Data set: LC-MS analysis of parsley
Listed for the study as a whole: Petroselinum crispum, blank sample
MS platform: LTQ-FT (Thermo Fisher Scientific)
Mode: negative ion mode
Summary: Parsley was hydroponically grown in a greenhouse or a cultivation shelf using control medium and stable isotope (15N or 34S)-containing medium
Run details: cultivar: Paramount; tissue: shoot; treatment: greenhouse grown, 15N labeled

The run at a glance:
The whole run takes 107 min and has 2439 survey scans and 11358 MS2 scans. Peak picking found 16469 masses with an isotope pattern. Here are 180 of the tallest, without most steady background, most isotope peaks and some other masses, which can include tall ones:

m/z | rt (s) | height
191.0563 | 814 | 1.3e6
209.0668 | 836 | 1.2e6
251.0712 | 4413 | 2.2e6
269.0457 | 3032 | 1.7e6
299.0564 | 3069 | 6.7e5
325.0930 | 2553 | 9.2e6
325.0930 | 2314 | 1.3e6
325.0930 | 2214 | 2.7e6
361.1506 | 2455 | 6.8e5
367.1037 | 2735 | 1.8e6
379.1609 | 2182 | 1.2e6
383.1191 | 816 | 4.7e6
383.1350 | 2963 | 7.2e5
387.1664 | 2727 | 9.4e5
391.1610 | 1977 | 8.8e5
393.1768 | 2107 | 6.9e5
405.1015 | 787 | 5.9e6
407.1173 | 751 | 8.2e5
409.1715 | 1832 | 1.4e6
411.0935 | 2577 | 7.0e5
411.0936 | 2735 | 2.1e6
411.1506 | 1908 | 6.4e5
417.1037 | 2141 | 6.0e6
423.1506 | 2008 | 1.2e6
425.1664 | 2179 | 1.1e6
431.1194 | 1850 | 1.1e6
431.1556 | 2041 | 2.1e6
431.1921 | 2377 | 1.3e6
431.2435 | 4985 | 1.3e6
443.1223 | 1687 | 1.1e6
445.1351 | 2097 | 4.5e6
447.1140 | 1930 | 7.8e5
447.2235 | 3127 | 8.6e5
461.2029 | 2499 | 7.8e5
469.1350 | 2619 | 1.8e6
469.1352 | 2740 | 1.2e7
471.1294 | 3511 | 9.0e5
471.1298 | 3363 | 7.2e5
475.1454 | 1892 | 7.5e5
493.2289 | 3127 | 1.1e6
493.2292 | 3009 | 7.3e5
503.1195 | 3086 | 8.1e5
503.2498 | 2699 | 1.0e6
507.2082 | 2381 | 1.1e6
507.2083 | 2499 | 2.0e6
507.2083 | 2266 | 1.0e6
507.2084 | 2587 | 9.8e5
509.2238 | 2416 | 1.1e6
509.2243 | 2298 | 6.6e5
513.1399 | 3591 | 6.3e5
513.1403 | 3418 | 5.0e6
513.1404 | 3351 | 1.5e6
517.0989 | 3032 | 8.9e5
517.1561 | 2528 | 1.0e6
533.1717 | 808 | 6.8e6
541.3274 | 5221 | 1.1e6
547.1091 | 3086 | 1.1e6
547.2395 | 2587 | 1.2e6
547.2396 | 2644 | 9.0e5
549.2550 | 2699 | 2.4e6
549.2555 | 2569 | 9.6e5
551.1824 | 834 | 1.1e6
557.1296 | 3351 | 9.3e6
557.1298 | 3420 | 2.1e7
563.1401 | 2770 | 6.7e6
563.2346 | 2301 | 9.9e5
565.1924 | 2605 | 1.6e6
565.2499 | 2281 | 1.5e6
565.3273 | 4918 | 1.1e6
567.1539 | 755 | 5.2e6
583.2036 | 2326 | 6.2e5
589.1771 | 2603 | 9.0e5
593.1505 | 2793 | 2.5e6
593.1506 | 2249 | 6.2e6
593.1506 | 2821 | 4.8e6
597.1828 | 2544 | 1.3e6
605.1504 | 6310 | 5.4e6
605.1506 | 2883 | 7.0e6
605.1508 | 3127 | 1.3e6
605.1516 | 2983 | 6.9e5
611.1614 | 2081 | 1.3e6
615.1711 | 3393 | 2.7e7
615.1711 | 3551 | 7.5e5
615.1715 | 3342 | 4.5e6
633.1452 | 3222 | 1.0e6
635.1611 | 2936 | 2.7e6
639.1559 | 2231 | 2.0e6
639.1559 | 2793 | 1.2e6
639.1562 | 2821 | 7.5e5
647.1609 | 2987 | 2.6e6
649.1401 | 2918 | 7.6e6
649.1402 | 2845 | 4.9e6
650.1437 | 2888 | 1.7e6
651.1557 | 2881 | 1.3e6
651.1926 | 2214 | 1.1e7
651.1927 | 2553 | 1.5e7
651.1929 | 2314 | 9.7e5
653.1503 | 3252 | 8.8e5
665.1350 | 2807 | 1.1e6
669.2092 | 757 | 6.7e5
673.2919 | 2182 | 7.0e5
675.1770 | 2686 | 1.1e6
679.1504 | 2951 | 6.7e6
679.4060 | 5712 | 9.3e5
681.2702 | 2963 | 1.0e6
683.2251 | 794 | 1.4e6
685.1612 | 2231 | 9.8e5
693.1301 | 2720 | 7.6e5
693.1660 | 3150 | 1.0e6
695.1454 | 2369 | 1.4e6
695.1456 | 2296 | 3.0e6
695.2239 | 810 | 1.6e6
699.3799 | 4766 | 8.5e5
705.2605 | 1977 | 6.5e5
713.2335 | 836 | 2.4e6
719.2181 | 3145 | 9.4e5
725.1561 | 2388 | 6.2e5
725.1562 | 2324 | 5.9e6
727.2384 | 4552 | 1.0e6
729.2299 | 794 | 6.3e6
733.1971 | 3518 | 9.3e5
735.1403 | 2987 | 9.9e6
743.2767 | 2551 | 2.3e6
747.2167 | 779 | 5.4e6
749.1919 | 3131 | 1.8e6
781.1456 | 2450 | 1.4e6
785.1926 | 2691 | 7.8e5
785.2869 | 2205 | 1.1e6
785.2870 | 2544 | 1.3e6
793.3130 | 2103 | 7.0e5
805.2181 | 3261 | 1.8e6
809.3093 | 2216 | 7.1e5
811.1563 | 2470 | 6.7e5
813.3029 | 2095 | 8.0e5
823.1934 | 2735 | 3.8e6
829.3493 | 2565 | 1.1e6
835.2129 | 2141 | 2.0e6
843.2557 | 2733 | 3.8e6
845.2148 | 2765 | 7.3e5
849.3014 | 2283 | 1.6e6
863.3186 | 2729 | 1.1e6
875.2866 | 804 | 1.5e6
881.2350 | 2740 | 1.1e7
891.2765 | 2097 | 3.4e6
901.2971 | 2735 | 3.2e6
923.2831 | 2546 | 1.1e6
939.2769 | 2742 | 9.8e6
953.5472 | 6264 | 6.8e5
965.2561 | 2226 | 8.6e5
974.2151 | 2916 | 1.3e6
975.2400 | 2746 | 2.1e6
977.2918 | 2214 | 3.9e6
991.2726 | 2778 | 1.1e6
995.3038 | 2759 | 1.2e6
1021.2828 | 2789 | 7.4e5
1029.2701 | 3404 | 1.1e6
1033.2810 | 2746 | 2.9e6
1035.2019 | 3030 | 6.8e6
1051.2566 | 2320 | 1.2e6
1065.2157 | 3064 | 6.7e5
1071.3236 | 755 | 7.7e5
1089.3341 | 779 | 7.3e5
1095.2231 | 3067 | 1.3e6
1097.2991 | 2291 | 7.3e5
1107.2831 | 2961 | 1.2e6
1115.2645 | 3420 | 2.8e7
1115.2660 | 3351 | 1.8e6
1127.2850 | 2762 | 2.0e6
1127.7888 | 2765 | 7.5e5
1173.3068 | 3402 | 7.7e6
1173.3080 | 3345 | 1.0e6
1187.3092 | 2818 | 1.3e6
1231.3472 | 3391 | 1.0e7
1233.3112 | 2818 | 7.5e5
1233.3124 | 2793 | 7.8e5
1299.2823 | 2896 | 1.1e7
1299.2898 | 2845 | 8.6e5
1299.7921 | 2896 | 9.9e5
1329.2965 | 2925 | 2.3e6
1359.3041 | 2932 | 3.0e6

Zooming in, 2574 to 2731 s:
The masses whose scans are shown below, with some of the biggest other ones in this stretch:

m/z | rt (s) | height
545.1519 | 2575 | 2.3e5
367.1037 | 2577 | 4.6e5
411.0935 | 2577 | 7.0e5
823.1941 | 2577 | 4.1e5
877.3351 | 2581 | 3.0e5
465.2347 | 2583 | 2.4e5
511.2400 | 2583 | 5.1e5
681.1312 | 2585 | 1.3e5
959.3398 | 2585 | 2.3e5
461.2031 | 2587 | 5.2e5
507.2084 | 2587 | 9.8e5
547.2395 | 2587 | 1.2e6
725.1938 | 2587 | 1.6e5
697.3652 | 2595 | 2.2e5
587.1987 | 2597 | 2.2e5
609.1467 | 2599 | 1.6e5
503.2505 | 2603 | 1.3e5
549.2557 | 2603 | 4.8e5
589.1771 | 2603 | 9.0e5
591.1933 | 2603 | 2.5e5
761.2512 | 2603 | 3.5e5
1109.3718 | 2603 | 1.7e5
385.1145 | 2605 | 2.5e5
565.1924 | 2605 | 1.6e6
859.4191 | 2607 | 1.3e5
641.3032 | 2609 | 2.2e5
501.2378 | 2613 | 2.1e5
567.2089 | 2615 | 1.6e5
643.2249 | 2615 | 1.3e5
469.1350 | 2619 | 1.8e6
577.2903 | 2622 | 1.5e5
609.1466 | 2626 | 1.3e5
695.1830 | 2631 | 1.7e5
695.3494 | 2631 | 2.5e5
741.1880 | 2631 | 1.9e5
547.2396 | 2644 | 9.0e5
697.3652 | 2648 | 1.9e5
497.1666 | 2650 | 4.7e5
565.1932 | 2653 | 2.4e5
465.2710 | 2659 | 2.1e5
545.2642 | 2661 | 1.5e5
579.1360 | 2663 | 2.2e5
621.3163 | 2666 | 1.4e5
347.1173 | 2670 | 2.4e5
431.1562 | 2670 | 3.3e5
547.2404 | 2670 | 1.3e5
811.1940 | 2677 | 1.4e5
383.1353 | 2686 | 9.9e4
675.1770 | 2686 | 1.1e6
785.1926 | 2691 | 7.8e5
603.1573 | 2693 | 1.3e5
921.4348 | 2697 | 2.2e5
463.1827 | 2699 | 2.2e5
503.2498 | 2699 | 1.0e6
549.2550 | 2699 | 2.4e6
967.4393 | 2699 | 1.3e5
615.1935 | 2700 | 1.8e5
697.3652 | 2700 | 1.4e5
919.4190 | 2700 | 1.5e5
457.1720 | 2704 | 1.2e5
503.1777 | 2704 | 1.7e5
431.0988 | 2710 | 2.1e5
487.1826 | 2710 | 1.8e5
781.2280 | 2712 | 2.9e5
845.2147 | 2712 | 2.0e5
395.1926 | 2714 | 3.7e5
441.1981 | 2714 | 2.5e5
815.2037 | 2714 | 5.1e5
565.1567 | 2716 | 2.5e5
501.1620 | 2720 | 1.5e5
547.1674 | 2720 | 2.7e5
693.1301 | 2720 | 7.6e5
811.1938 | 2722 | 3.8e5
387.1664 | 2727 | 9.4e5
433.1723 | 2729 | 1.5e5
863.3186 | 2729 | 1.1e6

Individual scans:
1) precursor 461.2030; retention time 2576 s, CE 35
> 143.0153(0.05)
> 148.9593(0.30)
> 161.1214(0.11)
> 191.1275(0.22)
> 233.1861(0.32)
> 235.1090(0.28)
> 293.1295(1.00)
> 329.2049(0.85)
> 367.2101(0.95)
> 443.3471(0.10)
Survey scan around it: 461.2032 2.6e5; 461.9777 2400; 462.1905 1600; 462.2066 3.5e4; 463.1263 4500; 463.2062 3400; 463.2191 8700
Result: Ion formula probably C21H33O11-. Another ion of the same compound would help confirm this. Some main peaks are unassigned, so the spectrum may be mixed.

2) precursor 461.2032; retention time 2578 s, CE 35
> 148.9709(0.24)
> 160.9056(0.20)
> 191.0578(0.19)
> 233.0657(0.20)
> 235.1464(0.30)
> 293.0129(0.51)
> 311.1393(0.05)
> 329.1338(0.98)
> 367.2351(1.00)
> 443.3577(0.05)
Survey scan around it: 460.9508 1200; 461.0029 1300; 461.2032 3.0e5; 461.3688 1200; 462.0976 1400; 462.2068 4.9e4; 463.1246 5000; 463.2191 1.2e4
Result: The ion is C21H33O11-. Another ion of the same compound would help confirm this. Some main peaks are unassigned, so the spectrum may be mixed.

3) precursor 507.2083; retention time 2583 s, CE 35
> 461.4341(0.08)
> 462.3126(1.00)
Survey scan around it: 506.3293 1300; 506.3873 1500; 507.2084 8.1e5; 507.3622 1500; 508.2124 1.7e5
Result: The ion is C22H35O13-. A better scan would help confirm this. Some main peaks are unassigned, so the spectrum may be mixed.

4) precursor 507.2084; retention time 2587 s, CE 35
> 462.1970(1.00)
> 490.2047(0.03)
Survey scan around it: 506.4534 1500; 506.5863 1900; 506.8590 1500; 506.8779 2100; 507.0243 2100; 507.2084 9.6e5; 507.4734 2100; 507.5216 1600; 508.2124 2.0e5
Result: The ion is C22H35O13-. A better scan would help confirm this. Some main peaks are unassigned, so the spectrum may be mixed.

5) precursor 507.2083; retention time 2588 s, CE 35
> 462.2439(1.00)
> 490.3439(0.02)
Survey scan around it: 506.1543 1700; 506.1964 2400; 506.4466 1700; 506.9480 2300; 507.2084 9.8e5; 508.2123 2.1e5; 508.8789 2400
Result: The ion is C22H35O13-. A better scan would help confirm this. Some main peaks are unassigned, so the spectrum may be mixed.

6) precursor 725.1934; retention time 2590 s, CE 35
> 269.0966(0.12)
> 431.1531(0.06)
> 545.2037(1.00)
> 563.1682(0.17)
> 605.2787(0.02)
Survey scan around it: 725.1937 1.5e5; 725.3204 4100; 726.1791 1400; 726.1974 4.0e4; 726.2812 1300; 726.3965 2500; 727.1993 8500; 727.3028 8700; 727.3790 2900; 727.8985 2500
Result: Ion formula probably C32H37O19-. A better scan would help confirm this. Estimated probability 0.89.
Annotated peaks:
  269.0966 C20H13O-
  545.2037 C28H33O11- (loss of C4H4O8)

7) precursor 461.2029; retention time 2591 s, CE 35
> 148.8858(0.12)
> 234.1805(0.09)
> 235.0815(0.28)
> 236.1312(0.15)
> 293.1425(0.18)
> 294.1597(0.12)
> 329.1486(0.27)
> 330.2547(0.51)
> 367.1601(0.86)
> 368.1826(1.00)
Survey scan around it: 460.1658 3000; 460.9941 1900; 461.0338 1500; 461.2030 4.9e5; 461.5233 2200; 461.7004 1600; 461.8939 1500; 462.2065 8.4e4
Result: Ion formula probably C21H33O11-. Another ion of the same compound would help confirm this. Estimated probability 0.86.
Annotated peaks:
  235.0815 C9H15O7-
  367.1601 C15H27O10- (loss of C6H6O)
  368.1826 C19H28O7-•

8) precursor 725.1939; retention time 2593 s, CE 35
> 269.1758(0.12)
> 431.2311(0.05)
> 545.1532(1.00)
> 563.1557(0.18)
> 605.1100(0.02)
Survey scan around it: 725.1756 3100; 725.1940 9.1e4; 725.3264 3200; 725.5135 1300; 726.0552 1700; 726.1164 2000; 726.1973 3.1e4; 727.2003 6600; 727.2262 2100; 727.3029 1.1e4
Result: The ion is C32H37O19-. Estimated probability 0.91.
Annotated peaks:
  269.1758 C15H25O4-
  545.1532 C23H29O15- (loss of C9H8O4)
  563.1557 C30H27O11-

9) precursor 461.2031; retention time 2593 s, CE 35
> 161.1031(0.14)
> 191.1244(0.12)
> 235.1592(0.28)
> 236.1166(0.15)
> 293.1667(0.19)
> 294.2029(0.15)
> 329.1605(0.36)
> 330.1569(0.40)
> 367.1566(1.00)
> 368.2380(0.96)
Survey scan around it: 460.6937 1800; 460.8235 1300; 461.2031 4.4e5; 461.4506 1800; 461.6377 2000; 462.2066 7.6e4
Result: Ion formula probably C21H33O11-. Another ion of the same compound would help confirm this. Some main peaks are unassigned, so the spectrum may be mixed.

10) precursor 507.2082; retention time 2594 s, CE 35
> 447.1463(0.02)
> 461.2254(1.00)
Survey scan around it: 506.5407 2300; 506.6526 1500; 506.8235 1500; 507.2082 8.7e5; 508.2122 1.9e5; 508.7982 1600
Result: Ion formula probably C22H35O13-. A better scan would help confirm this. Some main peaks are unassigned, so the spectrum may be mixed.

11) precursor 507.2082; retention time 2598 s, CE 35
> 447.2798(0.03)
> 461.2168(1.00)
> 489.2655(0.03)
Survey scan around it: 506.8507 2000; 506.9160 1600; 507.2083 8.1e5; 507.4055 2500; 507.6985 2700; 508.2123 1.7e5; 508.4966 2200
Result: Ion formula probably C22H35O13-. A better scan would help confirm this. Some main peaks are unassigned, so the spectrum may be mixed.

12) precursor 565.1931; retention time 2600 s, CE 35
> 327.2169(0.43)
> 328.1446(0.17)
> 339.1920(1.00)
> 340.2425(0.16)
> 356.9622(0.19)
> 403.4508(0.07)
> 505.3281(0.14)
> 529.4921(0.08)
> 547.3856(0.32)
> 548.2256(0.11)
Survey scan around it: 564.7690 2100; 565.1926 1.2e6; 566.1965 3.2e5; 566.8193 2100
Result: Ion formula probably C27H33O13-. Some main peaks are unassigned, so the spectrum may be mixed.

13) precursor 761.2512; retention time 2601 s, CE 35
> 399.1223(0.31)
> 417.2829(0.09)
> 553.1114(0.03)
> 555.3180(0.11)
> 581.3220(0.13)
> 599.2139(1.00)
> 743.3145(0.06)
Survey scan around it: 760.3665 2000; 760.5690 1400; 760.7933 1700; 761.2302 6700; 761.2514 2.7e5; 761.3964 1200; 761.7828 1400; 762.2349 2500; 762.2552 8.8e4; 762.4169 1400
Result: Ion formula probably C33H45O20-. A better scan would help confirm this. Estimated probability 0.77.
Annotated peaks:
  399.1223 C25H19O5-
  599.2139 C31H35O12-

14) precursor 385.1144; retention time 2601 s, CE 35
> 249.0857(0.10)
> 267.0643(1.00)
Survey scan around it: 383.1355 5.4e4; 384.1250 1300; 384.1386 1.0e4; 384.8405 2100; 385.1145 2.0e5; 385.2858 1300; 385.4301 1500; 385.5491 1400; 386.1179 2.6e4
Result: Ion formula probably C17H21O10-. A better scan would help confirm this.

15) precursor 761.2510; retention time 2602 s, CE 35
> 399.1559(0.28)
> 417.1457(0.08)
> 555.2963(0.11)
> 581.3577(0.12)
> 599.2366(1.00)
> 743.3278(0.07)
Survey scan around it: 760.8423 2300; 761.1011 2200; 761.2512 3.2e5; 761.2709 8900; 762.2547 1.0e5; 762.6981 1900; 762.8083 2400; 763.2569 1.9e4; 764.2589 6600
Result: The ion is C33H45O20-. A better scan would help confirm this. Estimated probability 0.94.
Annotated peaks:
  599.2366 C28H39O14- (loss of C5H6O6)

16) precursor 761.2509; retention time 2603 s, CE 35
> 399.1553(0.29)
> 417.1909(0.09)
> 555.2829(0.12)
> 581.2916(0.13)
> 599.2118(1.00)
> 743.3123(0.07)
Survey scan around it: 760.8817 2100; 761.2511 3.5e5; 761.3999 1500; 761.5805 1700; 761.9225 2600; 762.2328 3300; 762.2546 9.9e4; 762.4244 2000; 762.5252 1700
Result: The ion is C33H45O20-. A better scan would help confirm this. Estimated probability 0.94.
Annotated peaks:
  417.1909 C23H29O7-
  599.2118 C31H35O12-

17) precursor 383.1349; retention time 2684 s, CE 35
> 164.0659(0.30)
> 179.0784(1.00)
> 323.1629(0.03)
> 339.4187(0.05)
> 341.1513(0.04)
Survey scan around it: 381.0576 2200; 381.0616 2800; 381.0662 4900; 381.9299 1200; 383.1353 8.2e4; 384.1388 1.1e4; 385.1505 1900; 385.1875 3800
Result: Formula C20H21FN4OS ([M-H]-), rings plus double bonds: 12. No structure assigned.
Annotated peaks:
  164.0659 C5H11FN3S-

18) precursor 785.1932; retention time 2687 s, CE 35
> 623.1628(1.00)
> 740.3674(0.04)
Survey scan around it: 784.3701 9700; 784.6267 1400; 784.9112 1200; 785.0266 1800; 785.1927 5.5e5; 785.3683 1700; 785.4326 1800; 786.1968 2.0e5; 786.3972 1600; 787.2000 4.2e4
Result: The ion is C37H37O19-. Estimated probability 0.94.
Annotated peaks:
  623.1628 C28H31O16- (loss of C9H6O3)

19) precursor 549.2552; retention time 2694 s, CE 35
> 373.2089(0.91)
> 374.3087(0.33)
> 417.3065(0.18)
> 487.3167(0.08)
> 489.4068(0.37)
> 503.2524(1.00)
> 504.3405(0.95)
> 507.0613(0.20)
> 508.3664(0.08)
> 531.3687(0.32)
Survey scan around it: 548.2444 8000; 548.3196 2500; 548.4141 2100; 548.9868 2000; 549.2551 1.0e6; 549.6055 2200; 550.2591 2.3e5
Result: Ion formula probably C25H41O13-. Some main peaks are unassigned, so the spectrum may be mixed.

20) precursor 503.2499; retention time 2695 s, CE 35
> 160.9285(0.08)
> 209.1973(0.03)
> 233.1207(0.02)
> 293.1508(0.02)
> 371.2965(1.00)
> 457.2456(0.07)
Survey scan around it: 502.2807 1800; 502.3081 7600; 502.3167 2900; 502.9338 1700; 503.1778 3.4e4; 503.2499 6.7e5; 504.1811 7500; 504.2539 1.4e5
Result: Ion formula probably C24H39O11-. Another ion of the same compound would help confirm this. Some main peaks are unassigned, so the spectrum may be mixed.

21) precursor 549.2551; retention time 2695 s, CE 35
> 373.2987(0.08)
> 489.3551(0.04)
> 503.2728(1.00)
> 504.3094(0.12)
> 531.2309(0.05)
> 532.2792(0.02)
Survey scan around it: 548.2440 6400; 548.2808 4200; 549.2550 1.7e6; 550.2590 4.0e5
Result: Ion formula probably C25H41O13-. A better scan would help confirm this. Some main peaks are unassigned, so the spectrum may be mixed.

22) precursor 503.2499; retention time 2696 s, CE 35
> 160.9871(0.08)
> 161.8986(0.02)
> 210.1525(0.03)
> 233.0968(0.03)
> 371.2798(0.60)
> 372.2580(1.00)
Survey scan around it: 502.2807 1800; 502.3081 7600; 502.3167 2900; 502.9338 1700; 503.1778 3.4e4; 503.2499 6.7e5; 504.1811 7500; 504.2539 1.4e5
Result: Ion formula probably C24H39O11-. Another ion of the same compound would help confirm this. Some main peaks are unassigned, so the spectrum may be mixed.

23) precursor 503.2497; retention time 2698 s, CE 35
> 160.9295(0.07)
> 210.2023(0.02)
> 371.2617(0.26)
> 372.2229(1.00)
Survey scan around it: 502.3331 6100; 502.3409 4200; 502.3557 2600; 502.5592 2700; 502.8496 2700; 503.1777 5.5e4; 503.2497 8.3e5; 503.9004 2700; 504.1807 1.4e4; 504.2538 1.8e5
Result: Ion formula probably C24H39O11-. Another ion of the same compound would help confirm this. Some main peaks are unassigned, so the spectrum may be mixed.

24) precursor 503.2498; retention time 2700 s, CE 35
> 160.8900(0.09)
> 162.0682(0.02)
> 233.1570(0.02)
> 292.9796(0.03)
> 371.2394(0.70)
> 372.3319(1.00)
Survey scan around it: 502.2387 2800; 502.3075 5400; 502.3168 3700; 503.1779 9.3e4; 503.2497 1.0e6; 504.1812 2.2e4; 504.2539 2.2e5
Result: Ion formula probably C24H39O11-. Another ion of the same compound would help confirm this. Some main peaks are unassigned, so the spectrum may be mixed.

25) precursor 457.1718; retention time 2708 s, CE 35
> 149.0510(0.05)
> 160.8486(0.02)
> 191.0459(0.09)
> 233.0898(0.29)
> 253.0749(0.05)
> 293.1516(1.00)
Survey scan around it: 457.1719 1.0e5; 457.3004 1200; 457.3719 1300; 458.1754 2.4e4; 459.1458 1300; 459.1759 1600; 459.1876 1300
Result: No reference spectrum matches. Formula candidates: C22H25N4O7- 0.18.

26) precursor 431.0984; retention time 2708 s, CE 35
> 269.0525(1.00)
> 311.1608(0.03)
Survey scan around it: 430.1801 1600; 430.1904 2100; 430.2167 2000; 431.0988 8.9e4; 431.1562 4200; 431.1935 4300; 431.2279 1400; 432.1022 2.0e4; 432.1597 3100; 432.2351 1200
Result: Ion formula probably C21H19O10-.

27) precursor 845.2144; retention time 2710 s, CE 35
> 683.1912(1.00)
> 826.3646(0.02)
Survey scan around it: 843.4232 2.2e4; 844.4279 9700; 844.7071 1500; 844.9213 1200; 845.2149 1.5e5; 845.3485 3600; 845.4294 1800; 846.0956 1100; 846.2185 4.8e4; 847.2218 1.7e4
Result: The ion is C39H41O21-. A better scan would help confirm this. Some main peaks are unassigned, so the spectrum may be mixed.

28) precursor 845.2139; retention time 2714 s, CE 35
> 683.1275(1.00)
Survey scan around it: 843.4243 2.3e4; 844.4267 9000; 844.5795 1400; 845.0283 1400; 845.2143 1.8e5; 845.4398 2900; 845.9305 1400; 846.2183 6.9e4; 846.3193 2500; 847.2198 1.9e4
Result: Ion formula probably C39H41O21-. A better scan would help confirm this. Estimated probability 0.76.
Annotated peaks:
  683.1275 C32H27O17- (loss of C7H14O4)

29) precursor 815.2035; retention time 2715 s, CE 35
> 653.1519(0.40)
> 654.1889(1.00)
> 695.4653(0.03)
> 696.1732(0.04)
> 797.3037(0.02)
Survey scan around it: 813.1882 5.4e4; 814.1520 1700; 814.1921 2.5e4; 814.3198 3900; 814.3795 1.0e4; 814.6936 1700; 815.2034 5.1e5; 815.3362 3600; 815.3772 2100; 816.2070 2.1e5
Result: Ion formula probably C38H39O20-.

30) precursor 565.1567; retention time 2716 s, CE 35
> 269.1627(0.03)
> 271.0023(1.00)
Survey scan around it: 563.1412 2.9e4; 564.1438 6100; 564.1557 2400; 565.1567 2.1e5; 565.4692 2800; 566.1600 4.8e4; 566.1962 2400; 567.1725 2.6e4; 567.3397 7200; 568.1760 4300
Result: The ion is C26H29O14-. A better scan would help confirm this.

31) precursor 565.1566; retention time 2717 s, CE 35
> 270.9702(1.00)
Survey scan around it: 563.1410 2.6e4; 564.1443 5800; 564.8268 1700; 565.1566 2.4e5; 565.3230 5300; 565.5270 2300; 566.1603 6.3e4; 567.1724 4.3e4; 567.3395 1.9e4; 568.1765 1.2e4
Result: The ion is C26H29O14-. A better scan would help confirm this. Some main peaks are unassigned, so the spectrum may be mixed.

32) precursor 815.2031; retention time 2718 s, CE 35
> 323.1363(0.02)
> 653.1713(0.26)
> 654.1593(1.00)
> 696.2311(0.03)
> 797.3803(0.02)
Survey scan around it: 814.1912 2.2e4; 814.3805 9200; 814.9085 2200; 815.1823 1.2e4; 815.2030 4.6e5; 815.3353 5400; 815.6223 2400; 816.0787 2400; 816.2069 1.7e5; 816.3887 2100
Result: The ion is C38H39O20-. A better scan would help confirm this. Estimated probability 0.93.
Annotated peaks:
  653.1713 C29H33O17- (loss of C9H6O3)
  654.1593 C32H30O15-•

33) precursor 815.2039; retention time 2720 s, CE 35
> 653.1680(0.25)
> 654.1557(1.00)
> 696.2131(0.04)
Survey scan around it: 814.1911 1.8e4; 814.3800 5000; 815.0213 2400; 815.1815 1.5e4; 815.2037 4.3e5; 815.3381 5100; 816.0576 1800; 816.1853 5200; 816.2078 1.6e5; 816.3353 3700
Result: The ion is C38H39O20-. A better scan would help confirm this.

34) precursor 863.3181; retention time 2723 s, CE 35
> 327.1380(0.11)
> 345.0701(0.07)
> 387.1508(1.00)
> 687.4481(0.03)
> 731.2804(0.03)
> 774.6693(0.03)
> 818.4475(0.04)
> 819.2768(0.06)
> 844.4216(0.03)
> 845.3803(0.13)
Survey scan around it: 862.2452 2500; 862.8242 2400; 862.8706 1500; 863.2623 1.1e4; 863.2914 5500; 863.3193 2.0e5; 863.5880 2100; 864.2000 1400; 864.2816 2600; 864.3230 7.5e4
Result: Ion formula probably C38H55O22-. Estimated probability 0.57.
Annotated peaks:
  327.1380 C23H19O2-
  387.1508 C14H27O12-

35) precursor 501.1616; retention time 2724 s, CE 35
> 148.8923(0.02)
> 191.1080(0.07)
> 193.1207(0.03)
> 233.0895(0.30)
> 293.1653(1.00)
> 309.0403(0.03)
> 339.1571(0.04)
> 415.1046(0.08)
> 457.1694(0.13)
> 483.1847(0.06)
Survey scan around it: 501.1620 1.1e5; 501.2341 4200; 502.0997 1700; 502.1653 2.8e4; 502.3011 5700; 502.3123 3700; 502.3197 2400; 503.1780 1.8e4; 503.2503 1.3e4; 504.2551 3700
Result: Ion formula probably C22H29O13-. Another ion of the same compound would help confirm this. Some main peaks are unassigned, so the spectrum may be mixed.

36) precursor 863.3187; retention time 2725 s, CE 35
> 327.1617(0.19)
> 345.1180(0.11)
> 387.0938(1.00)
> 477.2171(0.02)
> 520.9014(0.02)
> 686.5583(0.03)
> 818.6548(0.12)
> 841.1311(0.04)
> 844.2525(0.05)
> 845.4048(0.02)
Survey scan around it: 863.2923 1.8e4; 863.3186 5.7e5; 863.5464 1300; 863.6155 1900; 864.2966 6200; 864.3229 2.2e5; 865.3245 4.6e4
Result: Ion formula probably C38H55O22-. Estimated probability 0.57.
Annotated peaks:
  327.1617 C20H23O4-
  345.1180 C15H21O9-
  387.0938 C16H19O11-

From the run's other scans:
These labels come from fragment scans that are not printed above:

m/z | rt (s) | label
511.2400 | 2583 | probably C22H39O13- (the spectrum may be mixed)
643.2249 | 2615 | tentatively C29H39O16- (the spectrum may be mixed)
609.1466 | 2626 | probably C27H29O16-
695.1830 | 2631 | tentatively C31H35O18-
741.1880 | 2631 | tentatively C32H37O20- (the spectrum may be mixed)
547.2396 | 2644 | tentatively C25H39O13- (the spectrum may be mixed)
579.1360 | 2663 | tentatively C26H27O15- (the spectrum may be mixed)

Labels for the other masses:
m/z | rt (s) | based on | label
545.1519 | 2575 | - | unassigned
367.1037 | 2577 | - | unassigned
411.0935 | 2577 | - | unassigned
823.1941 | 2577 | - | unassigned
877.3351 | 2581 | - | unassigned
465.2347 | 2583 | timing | probably [M-H]- of the molecule that gives 511.2400 (C21H38O11)
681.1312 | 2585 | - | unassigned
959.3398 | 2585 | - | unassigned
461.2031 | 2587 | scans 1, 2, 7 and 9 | tentatively C21H33O11- (the spectrum may be mixed)
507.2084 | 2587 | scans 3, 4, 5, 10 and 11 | probably C22H35O13- (the spectrum may be mixed)
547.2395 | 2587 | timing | probably [M-H+CH3COONa]- of the molecule that gives 511.2400 (C21H38O11)
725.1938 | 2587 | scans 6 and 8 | tentatively C32H37O19-
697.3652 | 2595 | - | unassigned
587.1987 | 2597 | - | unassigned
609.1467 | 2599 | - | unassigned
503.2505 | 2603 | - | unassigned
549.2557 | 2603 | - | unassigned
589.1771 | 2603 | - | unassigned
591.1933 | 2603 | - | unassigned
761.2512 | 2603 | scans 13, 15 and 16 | tentatively C33H45O20-
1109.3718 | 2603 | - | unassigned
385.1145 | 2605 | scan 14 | tentatively C17H21O10-
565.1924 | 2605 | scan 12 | tentatively C27H33O13- (the spectrum may be mixed)
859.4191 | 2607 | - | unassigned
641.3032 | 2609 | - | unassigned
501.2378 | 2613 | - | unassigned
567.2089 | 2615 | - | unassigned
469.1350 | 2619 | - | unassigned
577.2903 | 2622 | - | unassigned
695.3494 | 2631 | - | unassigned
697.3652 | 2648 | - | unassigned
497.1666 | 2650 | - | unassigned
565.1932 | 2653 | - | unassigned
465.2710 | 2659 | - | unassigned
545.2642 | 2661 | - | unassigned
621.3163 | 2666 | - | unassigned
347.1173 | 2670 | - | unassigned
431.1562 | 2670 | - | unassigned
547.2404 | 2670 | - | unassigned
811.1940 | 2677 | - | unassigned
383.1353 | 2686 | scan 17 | probably C20H21FN4OS [M-H]-
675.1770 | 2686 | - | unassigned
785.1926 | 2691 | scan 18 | C37H37O19-
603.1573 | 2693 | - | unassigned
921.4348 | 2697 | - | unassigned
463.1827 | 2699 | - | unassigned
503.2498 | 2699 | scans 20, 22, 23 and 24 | tentatively C24H39O11- (the spectrum may be mixed)
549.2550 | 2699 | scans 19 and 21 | tentatively C25H41O13- (the spectrum may be mixed)
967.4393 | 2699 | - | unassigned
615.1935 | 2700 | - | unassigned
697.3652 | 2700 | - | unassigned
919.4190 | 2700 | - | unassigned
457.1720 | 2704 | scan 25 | unassigned
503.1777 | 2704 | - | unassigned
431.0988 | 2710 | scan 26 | tentatively C21H19O10-
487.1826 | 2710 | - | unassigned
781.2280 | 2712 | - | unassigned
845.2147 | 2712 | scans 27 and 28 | probably C39H41O21- (the spectrum may be mixed)
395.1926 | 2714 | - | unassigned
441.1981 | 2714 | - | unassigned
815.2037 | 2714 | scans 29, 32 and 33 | tentatively C38H39O20-
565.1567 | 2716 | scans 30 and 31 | probably C26H29O14-
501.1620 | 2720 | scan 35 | tentatively C22H29O13- (the spectrum may be mixed)
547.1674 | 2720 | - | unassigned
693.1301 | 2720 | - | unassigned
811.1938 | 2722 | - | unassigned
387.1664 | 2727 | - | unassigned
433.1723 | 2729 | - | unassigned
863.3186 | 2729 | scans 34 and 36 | tentatively C38H55O22-

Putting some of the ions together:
- At 2583 s, 3 masses probably come from one molecule, C21H38O11: 511.2400 [M+HCOO]-, 465.2347 [M-H]- and 547.2395 [M-H+CH3COONa]-.